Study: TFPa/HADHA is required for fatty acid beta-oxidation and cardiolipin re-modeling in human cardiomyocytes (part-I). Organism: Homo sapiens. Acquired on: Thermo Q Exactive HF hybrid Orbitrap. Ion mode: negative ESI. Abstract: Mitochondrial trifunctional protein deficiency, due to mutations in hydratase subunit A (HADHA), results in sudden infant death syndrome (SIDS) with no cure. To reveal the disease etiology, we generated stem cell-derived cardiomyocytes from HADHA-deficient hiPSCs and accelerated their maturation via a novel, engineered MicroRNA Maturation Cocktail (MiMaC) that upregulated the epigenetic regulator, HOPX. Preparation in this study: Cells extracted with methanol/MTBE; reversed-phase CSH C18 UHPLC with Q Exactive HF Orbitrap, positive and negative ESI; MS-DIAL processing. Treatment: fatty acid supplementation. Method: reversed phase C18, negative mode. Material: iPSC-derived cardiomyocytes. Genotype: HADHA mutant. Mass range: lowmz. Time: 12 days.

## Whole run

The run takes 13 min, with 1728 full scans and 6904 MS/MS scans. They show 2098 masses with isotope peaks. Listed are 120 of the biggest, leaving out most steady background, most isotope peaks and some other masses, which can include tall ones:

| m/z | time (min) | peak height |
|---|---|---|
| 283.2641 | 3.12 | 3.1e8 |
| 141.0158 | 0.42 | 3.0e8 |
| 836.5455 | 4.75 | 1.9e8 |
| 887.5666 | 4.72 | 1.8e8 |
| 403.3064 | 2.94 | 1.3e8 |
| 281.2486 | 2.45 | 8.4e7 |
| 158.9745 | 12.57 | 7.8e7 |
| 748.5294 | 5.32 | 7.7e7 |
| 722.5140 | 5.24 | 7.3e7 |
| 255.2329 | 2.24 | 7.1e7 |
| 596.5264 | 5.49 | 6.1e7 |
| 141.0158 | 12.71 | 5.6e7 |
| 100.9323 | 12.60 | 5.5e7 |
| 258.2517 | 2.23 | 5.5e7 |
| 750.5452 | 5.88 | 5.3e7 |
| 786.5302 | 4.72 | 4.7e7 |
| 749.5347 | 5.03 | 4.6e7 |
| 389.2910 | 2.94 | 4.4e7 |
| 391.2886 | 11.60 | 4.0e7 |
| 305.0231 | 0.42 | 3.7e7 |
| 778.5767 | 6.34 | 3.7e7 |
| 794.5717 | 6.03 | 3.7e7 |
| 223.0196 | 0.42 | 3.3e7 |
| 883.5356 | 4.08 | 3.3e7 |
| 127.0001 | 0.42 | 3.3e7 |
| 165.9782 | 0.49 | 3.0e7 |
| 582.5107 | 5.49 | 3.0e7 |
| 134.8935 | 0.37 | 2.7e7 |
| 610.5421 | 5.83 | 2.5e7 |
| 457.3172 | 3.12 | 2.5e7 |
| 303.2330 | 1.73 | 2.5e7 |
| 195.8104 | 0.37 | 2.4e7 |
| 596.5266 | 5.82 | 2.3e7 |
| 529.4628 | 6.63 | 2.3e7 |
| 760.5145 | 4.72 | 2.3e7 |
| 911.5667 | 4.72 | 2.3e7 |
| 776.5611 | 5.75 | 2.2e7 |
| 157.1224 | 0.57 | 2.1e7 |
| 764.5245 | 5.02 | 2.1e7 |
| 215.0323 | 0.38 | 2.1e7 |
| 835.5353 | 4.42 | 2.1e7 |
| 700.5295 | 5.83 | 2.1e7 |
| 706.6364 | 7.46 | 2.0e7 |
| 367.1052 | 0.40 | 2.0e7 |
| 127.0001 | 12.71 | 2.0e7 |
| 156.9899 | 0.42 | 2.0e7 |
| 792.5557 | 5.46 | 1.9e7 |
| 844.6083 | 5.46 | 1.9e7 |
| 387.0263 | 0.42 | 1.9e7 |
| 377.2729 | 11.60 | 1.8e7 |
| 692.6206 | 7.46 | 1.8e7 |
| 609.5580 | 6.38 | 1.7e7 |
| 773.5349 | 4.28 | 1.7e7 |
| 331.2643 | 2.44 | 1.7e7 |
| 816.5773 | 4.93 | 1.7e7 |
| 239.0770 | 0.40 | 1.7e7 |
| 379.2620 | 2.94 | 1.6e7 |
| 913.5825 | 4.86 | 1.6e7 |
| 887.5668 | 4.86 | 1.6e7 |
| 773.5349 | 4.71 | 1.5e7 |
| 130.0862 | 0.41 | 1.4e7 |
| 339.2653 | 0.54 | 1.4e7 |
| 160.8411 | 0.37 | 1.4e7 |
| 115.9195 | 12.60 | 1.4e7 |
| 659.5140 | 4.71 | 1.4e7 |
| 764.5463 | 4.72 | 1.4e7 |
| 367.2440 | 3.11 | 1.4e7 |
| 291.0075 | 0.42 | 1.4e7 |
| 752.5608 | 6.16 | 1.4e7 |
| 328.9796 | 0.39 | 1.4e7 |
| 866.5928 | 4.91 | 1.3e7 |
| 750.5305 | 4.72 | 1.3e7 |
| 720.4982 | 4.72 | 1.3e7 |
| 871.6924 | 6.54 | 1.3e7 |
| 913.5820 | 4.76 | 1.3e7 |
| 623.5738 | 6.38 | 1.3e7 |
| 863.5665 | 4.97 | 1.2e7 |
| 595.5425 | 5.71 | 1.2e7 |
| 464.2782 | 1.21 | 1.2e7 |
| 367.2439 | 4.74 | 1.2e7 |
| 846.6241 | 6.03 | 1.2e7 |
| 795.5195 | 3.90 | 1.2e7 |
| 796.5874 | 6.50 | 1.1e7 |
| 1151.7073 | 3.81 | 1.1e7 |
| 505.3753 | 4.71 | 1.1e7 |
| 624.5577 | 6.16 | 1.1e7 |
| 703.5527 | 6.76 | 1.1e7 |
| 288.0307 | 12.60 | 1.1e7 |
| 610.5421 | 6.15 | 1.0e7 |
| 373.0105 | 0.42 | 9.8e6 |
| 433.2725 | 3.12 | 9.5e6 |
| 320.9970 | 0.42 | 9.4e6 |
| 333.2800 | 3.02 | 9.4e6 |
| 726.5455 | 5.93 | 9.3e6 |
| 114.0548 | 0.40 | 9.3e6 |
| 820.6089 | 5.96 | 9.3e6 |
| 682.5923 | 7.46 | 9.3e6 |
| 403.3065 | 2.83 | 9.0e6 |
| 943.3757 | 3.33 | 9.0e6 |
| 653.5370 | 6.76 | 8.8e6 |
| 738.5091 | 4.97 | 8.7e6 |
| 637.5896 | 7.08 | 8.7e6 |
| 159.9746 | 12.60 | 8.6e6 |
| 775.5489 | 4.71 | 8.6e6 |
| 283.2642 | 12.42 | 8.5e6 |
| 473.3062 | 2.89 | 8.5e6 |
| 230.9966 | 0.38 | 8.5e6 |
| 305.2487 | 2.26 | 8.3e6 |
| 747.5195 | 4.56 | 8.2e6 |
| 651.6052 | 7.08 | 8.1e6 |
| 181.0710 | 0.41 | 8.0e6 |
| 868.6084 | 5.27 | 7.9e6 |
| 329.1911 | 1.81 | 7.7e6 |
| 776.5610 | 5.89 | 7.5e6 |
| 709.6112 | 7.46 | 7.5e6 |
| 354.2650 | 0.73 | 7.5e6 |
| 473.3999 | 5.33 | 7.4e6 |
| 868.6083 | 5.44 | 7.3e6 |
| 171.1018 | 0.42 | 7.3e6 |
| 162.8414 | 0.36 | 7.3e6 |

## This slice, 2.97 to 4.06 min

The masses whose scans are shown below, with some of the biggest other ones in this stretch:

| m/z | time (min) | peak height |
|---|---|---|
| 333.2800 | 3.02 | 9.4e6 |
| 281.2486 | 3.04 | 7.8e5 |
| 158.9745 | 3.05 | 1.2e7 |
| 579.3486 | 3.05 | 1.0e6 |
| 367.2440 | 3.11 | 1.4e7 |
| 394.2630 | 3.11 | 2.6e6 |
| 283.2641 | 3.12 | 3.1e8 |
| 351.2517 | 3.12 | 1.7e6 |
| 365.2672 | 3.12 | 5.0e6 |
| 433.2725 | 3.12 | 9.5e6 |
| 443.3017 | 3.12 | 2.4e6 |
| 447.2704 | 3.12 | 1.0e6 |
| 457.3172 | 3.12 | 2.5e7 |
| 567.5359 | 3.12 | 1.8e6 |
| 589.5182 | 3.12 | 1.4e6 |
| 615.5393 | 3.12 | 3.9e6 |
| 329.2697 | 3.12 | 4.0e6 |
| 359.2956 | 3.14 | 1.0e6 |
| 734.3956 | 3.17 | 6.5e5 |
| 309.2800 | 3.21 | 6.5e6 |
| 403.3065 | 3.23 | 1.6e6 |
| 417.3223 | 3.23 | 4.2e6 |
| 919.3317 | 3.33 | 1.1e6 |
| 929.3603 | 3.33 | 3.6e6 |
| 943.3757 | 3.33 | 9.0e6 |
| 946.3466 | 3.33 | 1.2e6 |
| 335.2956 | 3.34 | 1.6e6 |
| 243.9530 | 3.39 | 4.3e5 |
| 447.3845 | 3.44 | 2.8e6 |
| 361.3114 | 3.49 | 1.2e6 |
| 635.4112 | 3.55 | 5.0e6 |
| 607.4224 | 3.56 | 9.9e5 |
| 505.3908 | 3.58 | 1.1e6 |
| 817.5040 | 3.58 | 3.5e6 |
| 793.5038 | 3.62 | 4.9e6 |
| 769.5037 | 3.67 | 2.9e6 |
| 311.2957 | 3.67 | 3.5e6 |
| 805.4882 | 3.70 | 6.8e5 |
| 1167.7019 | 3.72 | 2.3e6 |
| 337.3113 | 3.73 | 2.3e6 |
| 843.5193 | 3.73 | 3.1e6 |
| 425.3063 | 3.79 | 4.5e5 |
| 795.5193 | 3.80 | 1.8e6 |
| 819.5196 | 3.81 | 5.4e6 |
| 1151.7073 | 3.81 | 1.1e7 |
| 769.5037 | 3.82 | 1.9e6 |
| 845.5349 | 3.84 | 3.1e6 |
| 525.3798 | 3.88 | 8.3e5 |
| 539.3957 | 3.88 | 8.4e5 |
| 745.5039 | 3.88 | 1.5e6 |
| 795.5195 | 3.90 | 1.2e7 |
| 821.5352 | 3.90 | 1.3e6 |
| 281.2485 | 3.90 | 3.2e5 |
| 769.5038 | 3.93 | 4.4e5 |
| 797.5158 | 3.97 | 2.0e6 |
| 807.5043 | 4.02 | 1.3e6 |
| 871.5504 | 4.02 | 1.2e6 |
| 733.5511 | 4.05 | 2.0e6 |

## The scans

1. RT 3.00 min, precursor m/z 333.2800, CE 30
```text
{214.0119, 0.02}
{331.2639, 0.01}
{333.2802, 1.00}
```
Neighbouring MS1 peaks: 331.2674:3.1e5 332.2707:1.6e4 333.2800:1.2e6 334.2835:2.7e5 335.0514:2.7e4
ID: Composition C22H37O2-; not identified further. A better scan would help confirm this.

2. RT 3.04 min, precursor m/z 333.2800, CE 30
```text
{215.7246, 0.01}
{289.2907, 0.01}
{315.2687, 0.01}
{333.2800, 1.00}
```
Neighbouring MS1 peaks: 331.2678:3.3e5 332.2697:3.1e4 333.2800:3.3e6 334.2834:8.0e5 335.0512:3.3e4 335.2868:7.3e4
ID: Mass differences fit H2O to 315.2687, CO2 to 289.2907. Fragment formulas: 315.2687 C22H35O-, 289.2907 C21H37-. Composition C22H37O2-; not identified further. (p = 1.00)

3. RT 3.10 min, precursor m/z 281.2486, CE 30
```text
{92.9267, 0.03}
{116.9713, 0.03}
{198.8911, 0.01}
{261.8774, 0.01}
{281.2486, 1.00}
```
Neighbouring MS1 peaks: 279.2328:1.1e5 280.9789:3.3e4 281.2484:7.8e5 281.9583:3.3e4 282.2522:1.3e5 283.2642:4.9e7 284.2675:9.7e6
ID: Best ion formula, uncertain: C18H33O2-.

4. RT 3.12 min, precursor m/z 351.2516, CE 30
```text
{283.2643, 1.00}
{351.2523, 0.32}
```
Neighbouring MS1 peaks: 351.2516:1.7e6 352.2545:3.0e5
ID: Composition C19H36NaO4-; not identified further. This ion alone may not settle the call. (p = 0.93)

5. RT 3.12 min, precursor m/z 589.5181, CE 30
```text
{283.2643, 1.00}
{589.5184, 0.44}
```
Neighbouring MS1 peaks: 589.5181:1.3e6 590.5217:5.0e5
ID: C36H70NaO4-; most likely C36H72O4 as [M+Na-2H]-. No structure assigned. This ion alone may not settle the call. (p = 0.70)

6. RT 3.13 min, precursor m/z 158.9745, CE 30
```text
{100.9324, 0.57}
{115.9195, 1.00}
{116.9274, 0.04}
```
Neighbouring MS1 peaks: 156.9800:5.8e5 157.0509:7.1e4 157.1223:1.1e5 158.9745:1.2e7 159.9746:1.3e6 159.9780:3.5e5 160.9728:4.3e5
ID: Likely inorganic or metal-containing ion. (p = 0.80)

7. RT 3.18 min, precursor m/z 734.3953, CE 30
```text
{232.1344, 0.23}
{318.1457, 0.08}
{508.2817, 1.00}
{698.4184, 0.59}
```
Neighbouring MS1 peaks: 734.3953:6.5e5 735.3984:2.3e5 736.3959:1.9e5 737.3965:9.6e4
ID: Mass differences fit HCl to 698.4184. Assigned product ions: 698.4184 C42H56N3O6-, 508.2817 C29H38N3O5-. Likely Antioxidant TH-1790, Cc1cc(C(C)(C)C)c(O)c(C)c1Cn1c(=O)n(Cc2c(C)cc(C(C)(C)C)c(O)c2C)c(=O)n(Cc2c(C)cc(C(C)(C)C)c(O)c2C)c1=O or a close isomer (C42H57N3O6, [M+Cl]-). (p = 0.80). Likely class: Benzene and substituted derivatives.
Possible structures for C42H57N3O6 [M+Cl]- (probability):
- Antioxidant TH-1790, Cc1cc(C(C)(C)C)c(O)c(C)c1Cn1c(=O)n(Cc2c(C)cc(C(C)(C)C)c(O)c2C)c(=O)n(Cc2c(C)cc(C(C)(C)C)c(O)c2C)c1=O, p=37%
- CCCCc1cc(C)c(Cn2c(=O)n(Cc3c(C)cc(CCCC)c(O)c3C)c(=O)n(Cc3c(C)cc(CCCC)c(O)c3C)c2=O)c(C)c1O, p=10%
- Cc1c(O)cc(C(C)(C)C)c(C)c1Cn1c(=O)n(Cc2c(C)c(O)cc(C(C)(C)C)c2C)c(=O)n(Cc2c(C)c(O)cc(C(C)(C)C)c2C)c1=O, p=10%
- CCC(C)c1cc(C)c(Cn2c(=O)n(Cc3c(C)cc(C(C)CC)c(O)c3C)c(=O)n(Cc3c(C)cc(C(C)CC)c(O)c3C)c2=O)c(C)c1O, p=5%
- CC(C)c1cc(Cn2c(=O)n(Cc3cc(C(C)C)c(O)c(C(C)C)c3)c(=O)n(Cc3cc(C(C)C)c(O)c(C(C)C)c3)c2=O)cc(C(C)C)c1O, p=5%
- something else, p=33%

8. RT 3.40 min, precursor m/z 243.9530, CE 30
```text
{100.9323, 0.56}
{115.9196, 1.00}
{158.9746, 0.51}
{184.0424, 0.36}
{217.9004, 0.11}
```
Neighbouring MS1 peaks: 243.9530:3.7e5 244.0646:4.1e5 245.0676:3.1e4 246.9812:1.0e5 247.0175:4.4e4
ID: Likely inorganic or metal-containing ion. (p = 0.80) The spectrum may be mixed.

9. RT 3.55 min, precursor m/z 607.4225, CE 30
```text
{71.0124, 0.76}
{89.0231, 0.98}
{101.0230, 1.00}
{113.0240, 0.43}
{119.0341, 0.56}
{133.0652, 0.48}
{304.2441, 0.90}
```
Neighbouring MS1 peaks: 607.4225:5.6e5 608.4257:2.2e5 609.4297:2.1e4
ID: Best ion formula, uncertain: C35H59O8-.

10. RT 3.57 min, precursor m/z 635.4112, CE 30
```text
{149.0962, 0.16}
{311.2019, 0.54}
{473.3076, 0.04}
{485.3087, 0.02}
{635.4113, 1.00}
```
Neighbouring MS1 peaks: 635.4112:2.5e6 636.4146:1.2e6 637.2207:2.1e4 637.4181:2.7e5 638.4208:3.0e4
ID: Tentatively CC(C)(C)c1ccc(O)c(Cc2cc(C(C)(C)C)cc(Cc3cc(C(C)(C)C)cc(Cc4cc(C(C)(C)C)ccc4O)c3O)c2O)c1 or a related isomer (C43H56O4, [M-H]-). (p = 0.51).
Possible structures for C43H56O4 [M-H]- (probability):
- CC(C)(C)c1ccc(O)c(Cc2cc(C(C)(C)C)cc(Cc3cc(C(C)(C)C)cc(Cc4cc(C(C)(C)C)ccc4O)c3O)c2O)c1, p=41%
- CC(C)(C)c1cc(Cc2ccc(O)c(C(C)(C)C)c2)c(O)c(Cc2cc(C(C)(C)C)cc(Cc3ccc(O)c(C(C)(C)C)c3)c2O)c1, p=8%
- CC(C)(C)c1cc(Cc2cc(Cc3cc(Cc4ccc(O)c(C(C)(C)C)c4)cc(C(C)(C)C)c3O)c(O)c(C(C)(C)C)c2)ccc1O, p=4%
- something else, p=47%

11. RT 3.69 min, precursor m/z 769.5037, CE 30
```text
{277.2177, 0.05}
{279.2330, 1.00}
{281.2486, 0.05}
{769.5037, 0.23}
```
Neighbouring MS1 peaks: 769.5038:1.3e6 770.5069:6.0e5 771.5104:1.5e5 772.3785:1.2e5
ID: Fragment formulas: 281.2486 C18H33O2-, 279.2330 C18H31O2-, 277.2177 C18H29O2-. Lipid: PG 18:2_18:2 (C42H75O10P, [M-H]-).

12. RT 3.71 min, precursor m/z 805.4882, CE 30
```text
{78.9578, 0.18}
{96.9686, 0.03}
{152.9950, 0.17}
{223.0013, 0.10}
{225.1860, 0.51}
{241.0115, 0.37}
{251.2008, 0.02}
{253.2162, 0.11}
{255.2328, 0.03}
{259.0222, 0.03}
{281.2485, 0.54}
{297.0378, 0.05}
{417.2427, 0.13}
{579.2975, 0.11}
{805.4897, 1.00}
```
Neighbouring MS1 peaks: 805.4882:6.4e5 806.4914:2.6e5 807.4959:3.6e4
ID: Fragments are those of a phosphatidylinositol. Mass fits PI 14:1_18:1, C41H75O13P, as [M-H]-.

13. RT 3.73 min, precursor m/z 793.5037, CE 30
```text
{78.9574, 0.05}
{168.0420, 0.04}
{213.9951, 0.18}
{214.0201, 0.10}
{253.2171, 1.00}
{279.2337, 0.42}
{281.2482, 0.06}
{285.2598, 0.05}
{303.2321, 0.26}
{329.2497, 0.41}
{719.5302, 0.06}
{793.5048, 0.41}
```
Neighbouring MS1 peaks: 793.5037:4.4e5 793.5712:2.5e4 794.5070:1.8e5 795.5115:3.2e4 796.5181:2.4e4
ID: Fragments: 303.2321 C20H31O2-, 279.2337 C18H31O2-, 253.2171 C16H29O2-. C44H74O10P-; most likely C44H75O10P as [M-H]-. No structure assigned. (p = 0.97)

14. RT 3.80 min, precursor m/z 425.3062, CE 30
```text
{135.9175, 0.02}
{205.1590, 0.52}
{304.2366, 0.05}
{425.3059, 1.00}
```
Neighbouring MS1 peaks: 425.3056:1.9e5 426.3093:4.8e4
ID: Best ion formula, uncertain: C28H41O3-. (p = 0.58)

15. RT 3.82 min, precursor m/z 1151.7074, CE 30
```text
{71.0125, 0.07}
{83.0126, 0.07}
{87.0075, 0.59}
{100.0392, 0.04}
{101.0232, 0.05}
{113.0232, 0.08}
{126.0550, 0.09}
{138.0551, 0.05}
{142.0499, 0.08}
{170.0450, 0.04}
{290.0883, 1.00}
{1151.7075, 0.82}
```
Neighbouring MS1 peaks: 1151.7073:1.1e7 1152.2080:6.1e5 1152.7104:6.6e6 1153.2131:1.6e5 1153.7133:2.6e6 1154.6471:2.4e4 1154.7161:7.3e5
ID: Best ion formula, uncertain: C57H103N2O21-. The call may need more than this one scan. (p = 0.69).
Possible structures for C57H104N2O21 [M-H]- (probability):
- GM3 d18:1/16:0, CCCCCCCCCCCCCC=CC(O)C(COC1OC(CO)C(OC2OC(CO)C(O)C(OC3(C(=O)O)CC(O)C(NC(C)=O)C(C(O)C(O)CO)O3)C2O)C(O)C1O)NC(=O)CCCCCCCCCCCCCCC, p=23%
- GM3 d20:1/14:0, CCCCCCCCCCCCCCCC=CC(O)C(COC1OC(CO)C(OC2OC(CO)C(O)C(OC3(C(=O)O)CC(O)C(NC(C)=O)C(C(O)C(O)CO)O3)C2O)C(O)C1O)NC(=O)CCCCCCCCCCCCC, p=6%
- something else, p=71%

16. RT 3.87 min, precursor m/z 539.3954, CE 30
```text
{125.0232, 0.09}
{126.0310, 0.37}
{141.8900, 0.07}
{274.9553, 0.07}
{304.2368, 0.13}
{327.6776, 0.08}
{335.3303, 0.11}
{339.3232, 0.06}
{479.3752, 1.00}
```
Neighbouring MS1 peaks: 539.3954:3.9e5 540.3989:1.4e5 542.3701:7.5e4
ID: Best ion formula, uncertain: C31H55O7-. (p = 0.53)

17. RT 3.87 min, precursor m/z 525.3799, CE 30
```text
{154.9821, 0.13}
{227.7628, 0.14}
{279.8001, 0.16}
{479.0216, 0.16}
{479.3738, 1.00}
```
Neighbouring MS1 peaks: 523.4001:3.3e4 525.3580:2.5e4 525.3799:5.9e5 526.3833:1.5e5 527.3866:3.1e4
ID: Mass differences fit CH2O2 to 479.3738. Best ion formula, uncertain: C30H53O7-. (p = 0.72)

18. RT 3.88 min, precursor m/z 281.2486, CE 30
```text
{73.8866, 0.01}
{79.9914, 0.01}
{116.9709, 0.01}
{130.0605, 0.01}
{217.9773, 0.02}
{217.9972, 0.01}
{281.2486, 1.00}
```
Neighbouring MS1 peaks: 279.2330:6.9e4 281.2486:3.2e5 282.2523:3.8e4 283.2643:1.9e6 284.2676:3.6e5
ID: Composition C18H33O2-; not identified further. Possibly formed in the source.

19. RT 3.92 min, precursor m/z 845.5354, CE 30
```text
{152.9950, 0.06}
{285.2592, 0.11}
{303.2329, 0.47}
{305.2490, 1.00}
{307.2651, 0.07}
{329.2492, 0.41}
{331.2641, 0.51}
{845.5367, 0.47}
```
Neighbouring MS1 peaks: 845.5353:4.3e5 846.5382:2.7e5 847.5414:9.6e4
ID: PG 42:8, C48H79O10P, [M-H]-; phosphatidylglycerol (or its isomer BMP) by its class-specific fragments.

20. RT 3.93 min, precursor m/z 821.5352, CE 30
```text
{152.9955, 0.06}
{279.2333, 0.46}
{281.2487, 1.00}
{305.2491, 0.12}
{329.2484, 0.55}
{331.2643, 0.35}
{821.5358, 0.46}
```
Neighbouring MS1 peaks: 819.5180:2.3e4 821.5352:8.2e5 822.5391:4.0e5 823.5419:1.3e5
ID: Lipid: PG 40:6 (C46H79O10P, [M-H]-).

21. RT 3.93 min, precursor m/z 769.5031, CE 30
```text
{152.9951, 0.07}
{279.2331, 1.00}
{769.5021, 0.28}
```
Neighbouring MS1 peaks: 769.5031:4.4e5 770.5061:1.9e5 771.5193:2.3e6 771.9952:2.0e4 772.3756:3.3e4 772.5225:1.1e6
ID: PG 18:2_18:2, C42H75O10P, [M-H]-; phosphatidylglycerol (or its isomer BMP) by its class-specific fragments. Double-bond positions are not determined.

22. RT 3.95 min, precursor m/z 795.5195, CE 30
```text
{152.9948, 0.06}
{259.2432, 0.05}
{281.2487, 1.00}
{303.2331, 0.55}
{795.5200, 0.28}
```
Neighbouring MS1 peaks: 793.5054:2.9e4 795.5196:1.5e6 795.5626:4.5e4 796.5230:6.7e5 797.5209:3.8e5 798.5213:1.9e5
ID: PG 18:1_20:4, C44H77O10P, [M-H]-; phosphatidylglycerol (or its isomer BMP) by its class-specific fragments.

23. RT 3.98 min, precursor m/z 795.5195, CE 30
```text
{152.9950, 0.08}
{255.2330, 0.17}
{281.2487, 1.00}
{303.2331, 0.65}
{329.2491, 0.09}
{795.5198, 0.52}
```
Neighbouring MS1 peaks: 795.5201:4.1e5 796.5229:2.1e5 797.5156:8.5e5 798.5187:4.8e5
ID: Level 3: PG 18:1_20:4 | C44H77O10P | [M-H]-. Chain lengths come from the fragments; sn-positions and double-bond positions are open.

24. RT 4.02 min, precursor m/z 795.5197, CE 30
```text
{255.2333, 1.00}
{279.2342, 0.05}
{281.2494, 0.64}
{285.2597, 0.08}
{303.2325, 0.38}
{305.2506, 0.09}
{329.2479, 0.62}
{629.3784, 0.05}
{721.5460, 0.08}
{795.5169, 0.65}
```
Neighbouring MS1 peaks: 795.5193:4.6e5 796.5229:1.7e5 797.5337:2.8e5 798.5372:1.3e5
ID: Assigned ions: 329.2479 C22H33O2-, 281.2494 C18H33O2-, 255.2333 C16H31O2-. Best ion formula, uncertain: C44H76O10P-.

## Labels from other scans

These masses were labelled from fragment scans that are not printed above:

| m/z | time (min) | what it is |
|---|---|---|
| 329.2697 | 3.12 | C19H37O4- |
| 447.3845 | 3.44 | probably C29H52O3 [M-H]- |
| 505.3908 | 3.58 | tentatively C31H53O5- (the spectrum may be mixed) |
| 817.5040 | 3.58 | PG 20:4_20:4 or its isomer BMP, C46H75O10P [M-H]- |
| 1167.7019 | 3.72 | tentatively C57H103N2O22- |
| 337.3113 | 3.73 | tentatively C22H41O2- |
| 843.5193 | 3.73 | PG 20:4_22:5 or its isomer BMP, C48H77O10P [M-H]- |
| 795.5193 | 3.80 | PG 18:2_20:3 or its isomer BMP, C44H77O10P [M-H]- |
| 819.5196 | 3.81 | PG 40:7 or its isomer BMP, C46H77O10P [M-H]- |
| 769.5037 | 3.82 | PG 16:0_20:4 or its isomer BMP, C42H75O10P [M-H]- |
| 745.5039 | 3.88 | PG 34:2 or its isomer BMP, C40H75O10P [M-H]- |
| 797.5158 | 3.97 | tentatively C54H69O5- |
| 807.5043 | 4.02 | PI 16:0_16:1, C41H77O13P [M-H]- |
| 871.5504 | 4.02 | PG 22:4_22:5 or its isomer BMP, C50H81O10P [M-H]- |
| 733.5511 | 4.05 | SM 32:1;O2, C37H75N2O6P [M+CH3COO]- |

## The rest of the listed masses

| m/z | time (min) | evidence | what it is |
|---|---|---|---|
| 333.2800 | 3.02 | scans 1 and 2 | probably C22H37O2- |
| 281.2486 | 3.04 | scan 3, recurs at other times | tentatively C18H33O2- (perhaps background, or a peak's tail) |
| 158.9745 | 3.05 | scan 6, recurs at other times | probably an inorganic or metal-containing ion (perhaps background, or a peak's tail) |
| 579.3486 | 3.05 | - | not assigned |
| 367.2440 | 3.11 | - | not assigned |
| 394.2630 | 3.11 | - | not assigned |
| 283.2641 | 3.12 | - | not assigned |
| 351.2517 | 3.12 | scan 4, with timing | probably [M-H+HCOONa]- of the molecule that gives 329.2697 (C18H36O2) |
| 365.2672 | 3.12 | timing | probably [M-H+CH3COONa]- of the molecule that gives 329.2697 (C18H36O2) |
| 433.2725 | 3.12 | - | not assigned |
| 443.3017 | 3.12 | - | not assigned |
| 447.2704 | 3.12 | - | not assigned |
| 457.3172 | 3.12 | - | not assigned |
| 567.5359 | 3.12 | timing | probably [M-H]- of the molecule that gives 589.5182 (C36H72O4) |
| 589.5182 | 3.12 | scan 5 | probably C36H72O4 [M+Na-2H]- |
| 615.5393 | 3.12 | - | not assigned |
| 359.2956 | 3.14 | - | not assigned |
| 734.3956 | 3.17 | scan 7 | likely Antioxidant TH-1790 or an isomer, C42H57N3O6 [M+Cl]-, usually a lab contaminant |
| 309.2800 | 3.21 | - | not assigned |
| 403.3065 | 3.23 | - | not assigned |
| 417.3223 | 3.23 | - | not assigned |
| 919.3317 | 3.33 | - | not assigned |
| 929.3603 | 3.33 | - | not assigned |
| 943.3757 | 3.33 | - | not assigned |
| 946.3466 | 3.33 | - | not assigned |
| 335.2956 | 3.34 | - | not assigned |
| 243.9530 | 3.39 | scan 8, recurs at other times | probably an inorganic or metal-containing ion (perhaps background, or a peak's tail) |
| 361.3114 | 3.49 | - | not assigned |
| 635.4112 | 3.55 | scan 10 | tentatively CC(C)(C)c1ccc(O)c(Cc2cc(C(C)(C)C)cc(Cc3cc(C(C)(C)C)cc(Cc4cc(C(C)(C)C)ccc4O)c3O)c2O)c1 or an isomer, C43H56O4 [M-H]-, usually a lab contaminant |
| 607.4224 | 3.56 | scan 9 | tentatively C35H59O8- |
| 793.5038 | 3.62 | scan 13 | probably C44H75O10P [M-H]- |
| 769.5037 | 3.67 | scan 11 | PG 18:2_18:2 or its isomer BMP, C42H75O10P [M-H]- |
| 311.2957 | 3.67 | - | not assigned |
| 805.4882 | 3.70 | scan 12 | PI 14:1_18:1, C41H75O13P [M-H]- |
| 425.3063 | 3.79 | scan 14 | tentatively C28H41O3- |
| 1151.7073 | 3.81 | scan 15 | tentatively C57H103N2O21- |
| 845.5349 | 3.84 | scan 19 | PG 42:8 or its isomer BMP, C48H79O10P [M-H]- |
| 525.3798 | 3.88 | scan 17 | tentatively C30H53O7- |
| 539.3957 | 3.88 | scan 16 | tentatively C31H55O7- |
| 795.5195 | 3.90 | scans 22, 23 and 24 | PG 18:1_20:4 or its isomer BMP, C44H77O10P [M-H]- |
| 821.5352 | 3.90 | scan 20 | PG 40:6 or its isomer BMP, C46H79O10P [M-H]- |
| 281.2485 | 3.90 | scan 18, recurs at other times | probably C18H33O2- (perhaps background, or a peak's tail) |
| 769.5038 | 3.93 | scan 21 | PG 18:2_18:2 or its isomer BMP, C42H75O10P [M-H]- |

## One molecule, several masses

- At 3.12 min, 2 masses probably come from one molecule, C36H72O4: 589.5182 [M+Na-2H]- and 567.5359 [M-H]-.
- At 3.12 min, 3 masses probably come from one molecule, C18H36O2: 329.2697 [M+HCOO]-, 351.2517 [M-H+HCOONa]- and 365.2672 [M-H+CH3COONa]-.